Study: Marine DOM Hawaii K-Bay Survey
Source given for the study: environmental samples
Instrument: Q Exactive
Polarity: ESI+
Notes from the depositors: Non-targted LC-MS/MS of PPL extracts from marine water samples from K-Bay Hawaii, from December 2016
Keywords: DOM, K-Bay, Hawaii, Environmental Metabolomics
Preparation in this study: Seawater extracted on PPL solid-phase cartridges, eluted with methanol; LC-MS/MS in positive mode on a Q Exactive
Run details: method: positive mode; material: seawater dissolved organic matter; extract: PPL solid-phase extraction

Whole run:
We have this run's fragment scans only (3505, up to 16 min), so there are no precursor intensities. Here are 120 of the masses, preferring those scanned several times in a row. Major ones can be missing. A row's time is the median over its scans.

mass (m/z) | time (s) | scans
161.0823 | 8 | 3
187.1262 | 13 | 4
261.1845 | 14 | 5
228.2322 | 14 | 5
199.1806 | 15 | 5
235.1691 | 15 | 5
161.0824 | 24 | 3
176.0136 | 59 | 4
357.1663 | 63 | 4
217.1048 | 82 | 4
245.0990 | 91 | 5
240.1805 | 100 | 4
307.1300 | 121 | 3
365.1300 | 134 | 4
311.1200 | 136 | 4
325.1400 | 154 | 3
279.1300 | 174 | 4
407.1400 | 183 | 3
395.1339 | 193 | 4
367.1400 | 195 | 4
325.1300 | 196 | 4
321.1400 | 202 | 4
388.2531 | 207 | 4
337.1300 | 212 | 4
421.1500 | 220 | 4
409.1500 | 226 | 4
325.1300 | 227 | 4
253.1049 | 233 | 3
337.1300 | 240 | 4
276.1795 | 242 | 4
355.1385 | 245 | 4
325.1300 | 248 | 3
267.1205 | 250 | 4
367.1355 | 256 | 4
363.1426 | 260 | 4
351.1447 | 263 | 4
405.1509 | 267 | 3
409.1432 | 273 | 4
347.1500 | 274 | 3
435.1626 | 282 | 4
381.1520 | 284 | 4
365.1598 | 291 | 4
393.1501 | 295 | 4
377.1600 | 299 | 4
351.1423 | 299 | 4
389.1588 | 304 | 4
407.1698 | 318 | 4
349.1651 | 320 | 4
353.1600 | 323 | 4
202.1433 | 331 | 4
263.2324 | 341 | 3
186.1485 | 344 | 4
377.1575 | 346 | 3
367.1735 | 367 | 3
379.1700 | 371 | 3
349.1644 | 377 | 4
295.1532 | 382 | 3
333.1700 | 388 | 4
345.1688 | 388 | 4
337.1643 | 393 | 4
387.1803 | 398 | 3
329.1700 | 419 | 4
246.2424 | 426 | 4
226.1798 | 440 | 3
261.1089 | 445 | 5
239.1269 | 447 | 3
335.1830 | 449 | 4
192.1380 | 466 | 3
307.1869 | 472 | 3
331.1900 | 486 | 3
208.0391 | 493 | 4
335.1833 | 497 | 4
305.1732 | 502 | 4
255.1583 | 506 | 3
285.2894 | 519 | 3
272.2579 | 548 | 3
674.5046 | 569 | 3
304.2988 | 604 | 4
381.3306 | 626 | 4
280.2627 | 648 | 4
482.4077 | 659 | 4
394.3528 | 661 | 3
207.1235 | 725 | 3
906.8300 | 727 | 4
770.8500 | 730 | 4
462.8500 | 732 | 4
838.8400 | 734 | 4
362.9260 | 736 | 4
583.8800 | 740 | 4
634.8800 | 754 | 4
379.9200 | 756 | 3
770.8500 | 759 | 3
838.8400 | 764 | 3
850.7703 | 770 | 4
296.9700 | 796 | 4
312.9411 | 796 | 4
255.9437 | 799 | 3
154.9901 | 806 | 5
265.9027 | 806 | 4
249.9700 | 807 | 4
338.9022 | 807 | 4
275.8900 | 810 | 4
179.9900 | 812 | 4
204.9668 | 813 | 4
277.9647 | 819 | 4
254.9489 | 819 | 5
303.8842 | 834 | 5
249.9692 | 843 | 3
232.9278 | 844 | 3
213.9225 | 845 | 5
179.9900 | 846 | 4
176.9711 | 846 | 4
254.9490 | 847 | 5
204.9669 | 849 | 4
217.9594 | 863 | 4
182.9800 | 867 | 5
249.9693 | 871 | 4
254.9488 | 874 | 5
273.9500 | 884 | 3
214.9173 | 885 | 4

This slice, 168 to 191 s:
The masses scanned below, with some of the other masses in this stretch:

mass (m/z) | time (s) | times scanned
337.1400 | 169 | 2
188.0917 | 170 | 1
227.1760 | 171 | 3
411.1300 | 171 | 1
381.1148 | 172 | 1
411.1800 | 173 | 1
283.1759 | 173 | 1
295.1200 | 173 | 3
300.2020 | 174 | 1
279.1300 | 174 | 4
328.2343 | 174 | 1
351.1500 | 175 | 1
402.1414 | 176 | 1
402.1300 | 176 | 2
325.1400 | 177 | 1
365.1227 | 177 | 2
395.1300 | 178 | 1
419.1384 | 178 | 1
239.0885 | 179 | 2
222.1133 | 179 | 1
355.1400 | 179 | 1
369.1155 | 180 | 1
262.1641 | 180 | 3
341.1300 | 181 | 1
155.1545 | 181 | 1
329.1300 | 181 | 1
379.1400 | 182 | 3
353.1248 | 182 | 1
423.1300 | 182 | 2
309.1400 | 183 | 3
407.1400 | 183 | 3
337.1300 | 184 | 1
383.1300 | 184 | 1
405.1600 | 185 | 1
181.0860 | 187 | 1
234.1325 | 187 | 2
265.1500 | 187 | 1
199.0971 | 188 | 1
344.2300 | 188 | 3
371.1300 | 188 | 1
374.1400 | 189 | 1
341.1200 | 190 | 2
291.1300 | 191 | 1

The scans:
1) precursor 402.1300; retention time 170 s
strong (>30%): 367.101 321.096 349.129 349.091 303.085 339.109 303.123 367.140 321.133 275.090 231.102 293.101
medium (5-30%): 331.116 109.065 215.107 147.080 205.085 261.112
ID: Likely metal adduct ion. Estimated probability 0.51.

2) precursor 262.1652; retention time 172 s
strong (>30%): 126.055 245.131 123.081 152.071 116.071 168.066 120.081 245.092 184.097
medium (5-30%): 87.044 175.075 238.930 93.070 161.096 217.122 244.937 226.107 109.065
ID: Best ion formula, uncertain: C12H24NO5+. This ion alone may not settle the call. Estimated probability 0.54.
Peaks: 184.097: C9H14NO3+; 161.096: C11H13O+; 126.055: C6H8NO2+; 123.081: C8H11O+; 120.081: C8H10N+; 116.071: C5H10NO2+; 109.065: C7H9O+; 93.070: C7H9+; 87.044: C4H7O2+

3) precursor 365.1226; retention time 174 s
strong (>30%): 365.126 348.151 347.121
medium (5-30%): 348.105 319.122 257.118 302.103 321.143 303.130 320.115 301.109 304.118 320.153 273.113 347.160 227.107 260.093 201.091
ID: Best ion formula, uncertain: C18H21O8+. This spectrum alone may not be enough to confirm it.

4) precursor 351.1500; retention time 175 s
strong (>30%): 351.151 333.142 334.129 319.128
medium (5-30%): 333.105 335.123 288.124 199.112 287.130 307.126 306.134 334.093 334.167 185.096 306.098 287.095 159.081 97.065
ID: No confident match or formula.

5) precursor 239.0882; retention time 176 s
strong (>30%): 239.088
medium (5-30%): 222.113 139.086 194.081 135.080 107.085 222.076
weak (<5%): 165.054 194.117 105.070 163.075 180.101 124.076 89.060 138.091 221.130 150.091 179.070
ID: Fragments with one fitting formula: 107.085 C8H11+, 89.060 C4H9O2+. Commonly read as 89.060 (polyethylene glycol unit), though other structures fit.

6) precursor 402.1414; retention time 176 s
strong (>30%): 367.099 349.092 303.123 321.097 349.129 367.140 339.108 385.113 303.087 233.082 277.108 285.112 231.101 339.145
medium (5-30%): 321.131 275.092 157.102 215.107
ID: Likely formula C17H20O10 ([M+NH4]+, ion C17H24NO10+). Estimated probability 0.94.
Peaks: 385.113: C17H21O10+ (NH3 lost); 349.092: C17H17O8+ (2 H2O + NH3 lost); 339.108: C16H19O8+ (CH5NO2 lost); 321.097: C16H17O7+; 303.087: C16H15O6+; 277.108: C15H17O5+; 275.092: C15H15O5+; 233.082: C13H13O4+; 231.101: C14H15O3+; 215.107: C14H15O2+; 157.102: C12H13+

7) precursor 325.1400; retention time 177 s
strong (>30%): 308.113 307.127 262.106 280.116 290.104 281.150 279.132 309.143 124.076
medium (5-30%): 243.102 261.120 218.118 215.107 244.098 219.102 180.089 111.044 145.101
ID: Precursor loses NH3 to 308.113, H2O + NH3 to 290.104, CO2 to 281.150. Candidate ion formulas, none certain: C15H21N2O6+, score 0.78. If right, neutral C15H20N2O6, [M+H]+. Under C15H21N2O6+: fragment formulas: 308.113 C15H18NO6+, 307.127 C15H19N2O5+, 290.104 C15H16NO5+, 281.150 C14H21N2O4+, 280.116 C14H18NO5+, 279.132 C14H19N2O4+, 262.106 C14H16NO4+, 244.098 C14H14NO3+, 219.102 C13H15O3+, 218.118 C13H16NO2+, 215.107 C14H15O2+, 145.101 C11H13+, 124.076 C7H10NO+, 111.044 C6H7O2+.

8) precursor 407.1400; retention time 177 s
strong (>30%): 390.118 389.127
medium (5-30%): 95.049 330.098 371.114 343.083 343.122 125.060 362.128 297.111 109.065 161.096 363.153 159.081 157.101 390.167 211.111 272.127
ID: Precursor loses CO2 to 363.153. Fragments with one fitting formula: 157.101 C12H13+.

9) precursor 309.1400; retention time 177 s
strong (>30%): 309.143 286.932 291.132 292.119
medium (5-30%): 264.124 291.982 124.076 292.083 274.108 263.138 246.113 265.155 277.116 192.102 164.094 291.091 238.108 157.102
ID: Probably not a sample metabolite as such: calcium adduct ion, CaC12H29O4S+. Estimated probability 0.63.

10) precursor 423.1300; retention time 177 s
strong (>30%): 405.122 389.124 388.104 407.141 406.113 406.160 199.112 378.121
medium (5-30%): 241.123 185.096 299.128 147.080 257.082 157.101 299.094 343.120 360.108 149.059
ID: Fragments with one fitting formula: 157.101 C12H13+.

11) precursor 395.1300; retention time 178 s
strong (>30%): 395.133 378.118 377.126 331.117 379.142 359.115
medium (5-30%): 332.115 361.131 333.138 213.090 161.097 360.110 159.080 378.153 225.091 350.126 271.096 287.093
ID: Best ion formula, uncertain: C19H23O9+. This scan alone may not settle the call.

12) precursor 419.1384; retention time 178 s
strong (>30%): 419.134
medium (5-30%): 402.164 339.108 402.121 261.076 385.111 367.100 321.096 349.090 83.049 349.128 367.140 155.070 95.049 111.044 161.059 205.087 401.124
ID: Unknown.

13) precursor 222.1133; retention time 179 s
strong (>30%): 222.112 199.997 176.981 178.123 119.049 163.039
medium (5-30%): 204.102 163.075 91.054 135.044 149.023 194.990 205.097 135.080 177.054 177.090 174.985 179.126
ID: Best ion formula, uncertain: C12H16NO3+. This scan alone may not settle the call.

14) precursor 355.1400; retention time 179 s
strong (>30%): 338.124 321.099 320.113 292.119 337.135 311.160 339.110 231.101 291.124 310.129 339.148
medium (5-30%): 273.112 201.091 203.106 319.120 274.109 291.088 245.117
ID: Likely metal adduct ion. Estimated probability 0.67.

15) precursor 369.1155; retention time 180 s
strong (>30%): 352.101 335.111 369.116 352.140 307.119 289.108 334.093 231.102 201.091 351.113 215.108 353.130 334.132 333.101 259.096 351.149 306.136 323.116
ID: Likely metal adduct ion. Estimated probability 0.52.

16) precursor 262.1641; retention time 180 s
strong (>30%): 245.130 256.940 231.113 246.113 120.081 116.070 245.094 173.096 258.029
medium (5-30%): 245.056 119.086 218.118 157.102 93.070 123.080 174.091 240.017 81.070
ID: Fragments with one fitting formula: 157.102 C12H13+, 120.081 C8H10N+, 119.086 C9H11+, 116.070 C5H10NO2+, 93.070 C7H9+, 81.070 C6H9+. Commonly read as 120.081 (phenylalanine immonium), though other structures fit.

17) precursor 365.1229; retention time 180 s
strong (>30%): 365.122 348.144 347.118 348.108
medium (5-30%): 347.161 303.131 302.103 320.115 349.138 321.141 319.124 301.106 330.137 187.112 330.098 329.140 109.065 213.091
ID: Precursor loses CH2O2 + H2O to 301.106.

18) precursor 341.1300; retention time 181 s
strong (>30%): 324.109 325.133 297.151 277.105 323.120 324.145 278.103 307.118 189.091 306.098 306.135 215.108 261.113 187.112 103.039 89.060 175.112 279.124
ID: Precursor loses H2O to 323.120. Fragments with one fitting formula: 103.039 C4H7O3+, 89.060 C4H9O2+. Commonly read as 89.060 (polyethylene glycol unit), though other structures fit.

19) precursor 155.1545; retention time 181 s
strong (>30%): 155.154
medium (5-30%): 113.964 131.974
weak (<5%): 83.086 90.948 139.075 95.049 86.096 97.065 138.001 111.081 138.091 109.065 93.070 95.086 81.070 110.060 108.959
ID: Fragments with one fitting formula: 95.086 C7H11+, 86.096 C5H12N+, 83.086 C6H11+, 81.070 C6H9+. Commonly read as 86.096 (leucine or isoleucine immonium), though other structures fit.

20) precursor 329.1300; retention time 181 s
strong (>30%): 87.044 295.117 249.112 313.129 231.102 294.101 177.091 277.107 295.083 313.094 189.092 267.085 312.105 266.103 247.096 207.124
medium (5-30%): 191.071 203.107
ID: Precursor loses NH3 to 312.105. Fragments with one fitting formula: 87.044 C4H7O2+.

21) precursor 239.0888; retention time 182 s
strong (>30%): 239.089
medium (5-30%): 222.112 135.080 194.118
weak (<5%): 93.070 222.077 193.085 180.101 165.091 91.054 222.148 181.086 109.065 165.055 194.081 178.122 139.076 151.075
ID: Likely formula C10H16O5 ([M+Na]+, ion C10H16NaO5+). This ion alone may not settle the call. Estimated probability 0.87.
Peaks: 239.089: C10H16NaO5+ precursor; 193.085: C9H14NaO3+ (CH2O2 lost); 181.086: C10H13O3+; 165.091: C10H13O2+; 165.055: C9H9O3+; 151.075: C9H11O2+; 139.076: C8H11O2+; 135.080: C9H11O+; 109.065: C7H9O+; 93.070: C7H9+; 91.054: C7H7+

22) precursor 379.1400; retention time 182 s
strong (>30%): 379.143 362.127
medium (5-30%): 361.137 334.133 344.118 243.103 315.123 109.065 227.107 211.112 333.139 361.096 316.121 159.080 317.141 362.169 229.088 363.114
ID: Precursor loses CH2O2 + H2O to 315.123.

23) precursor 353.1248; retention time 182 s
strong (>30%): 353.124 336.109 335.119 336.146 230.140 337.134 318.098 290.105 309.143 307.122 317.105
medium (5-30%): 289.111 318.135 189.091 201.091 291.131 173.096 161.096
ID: Precursor loses 2 H2O to 317.105, CH2O2 to 307.122, CH2O2 + H2O to 289.111.

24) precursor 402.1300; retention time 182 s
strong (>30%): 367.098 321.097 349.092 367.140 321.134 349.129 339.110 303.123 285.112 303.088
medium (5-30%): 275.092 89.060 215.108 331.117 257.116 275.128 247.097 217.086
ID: Fragments with one fitting formula: 89.060 C4H9O2+. Commonly read as 89.060 (polyethylene glycol unit), though other structures fit.

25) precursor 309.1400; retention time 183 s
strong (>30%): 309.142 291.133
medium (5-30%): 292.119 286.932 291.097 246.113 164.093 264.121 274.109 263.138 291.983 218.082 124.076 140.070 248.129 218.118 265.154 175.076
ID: Probably not a sample metabolite as such: calcium adduct ion, CaC12H29O4S+. Estimated probability 0.63.

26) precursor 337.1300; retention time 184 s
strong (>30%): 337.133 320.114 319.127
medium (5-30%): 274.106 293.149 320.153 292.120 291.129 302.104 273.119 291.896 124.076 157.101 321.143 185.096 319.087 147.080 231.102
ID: Likely metal adduct ion. Estimated probability 0.65.

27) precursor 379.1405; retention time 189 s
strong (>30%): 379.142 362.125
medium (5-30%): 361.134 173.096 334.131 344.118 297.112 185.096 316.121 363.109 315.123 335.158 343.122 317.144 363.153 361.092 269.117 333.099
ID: Precursor loses C2H6O to 333.099, CH2O2 + H2O to 315.123.

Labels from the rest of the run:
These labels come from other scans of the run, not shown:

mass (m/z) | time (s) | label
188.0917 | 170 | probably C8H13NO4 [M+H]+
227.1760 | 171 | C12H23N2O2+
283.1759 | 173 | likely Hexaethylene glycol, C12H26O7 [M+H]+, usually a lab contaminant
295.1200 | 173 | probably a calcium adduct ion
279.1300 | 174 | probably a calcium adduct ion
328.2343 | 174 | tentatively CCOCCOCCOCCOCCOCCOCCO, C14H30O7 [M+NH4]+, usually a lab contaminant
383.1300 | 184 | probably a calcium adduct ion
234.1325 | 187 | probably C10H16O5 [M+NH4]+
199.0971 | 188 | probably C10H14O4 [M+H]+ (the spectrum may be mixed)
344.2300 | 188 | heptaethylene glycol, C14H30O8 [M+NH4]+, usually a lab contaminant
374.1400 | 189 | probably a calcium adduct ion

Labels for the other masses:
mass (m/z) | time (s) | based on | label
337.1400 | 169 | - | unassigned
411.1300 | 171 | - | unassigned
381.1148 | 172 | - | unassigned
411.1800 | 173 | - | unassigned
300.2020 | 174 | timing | probably [M+NH4]+ of the molecule that gives 283.1759 (likely Hexaethylene glycol), usually a lab contaminant
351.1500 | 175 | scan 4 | unassigned
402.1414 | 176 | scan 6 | probably C17H20O10 [M+NH4]+
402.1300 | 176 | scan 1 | probably a metal adduct ion
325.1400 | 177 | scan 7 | unassigned
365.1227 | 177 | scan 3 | tentatively C18H21O8+
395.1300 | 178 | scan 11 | tentatively C19H23O9+
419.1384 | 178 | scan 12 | unassigned
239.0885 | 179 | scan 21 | probably C10H16O5 [M+Na]+
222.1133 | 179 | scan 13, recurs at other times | tentatively C12H16NO3+ (perhaps background, or a peak's tail)
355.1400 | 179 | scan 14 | probably a metal adduct ion
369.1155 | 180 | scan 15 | probably a metal adduct ion
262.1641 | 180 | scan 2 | tentatively C12H24NO5+
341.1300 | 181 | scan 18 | unassigned
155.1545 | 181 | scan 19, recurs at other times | unassigned (perhaps background, or a peak's tail)
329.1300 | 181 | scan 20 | unassigned
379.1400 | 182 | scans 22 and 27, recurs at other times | unassigned (perhaps background, or a peak's tail)
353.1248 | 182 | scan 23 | unassigned
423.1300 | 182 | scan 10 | unassigned
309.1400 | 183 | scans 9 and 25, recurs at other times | probably a calcium adduct ion (perhaps background, or a peak's tail)
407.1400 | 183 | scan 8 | unassigned
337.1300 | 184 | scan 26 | probably a metal adduct ion
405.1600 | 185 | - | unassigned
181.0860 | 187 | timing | probably [M+H-H2O]+ of the molecule that gives 199.0971 (C10H14O4)
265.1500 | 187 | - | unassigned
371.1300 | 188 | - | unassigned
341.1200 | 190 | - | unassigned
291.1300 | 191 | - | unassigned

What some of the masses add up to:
- At 173 s, 2 masses probably come from one molecule, likely Hexaethylene glycol (C12H26O7), usually a lab contaminant: 283.1759 [M+H]+ and 300.2020 [M+NH4]+.
- At 188 s, 2 masses probably come from one molecule, C10H14O4: 199.0971 [M+H]+ and 181.0860 [M+H-H2O]+.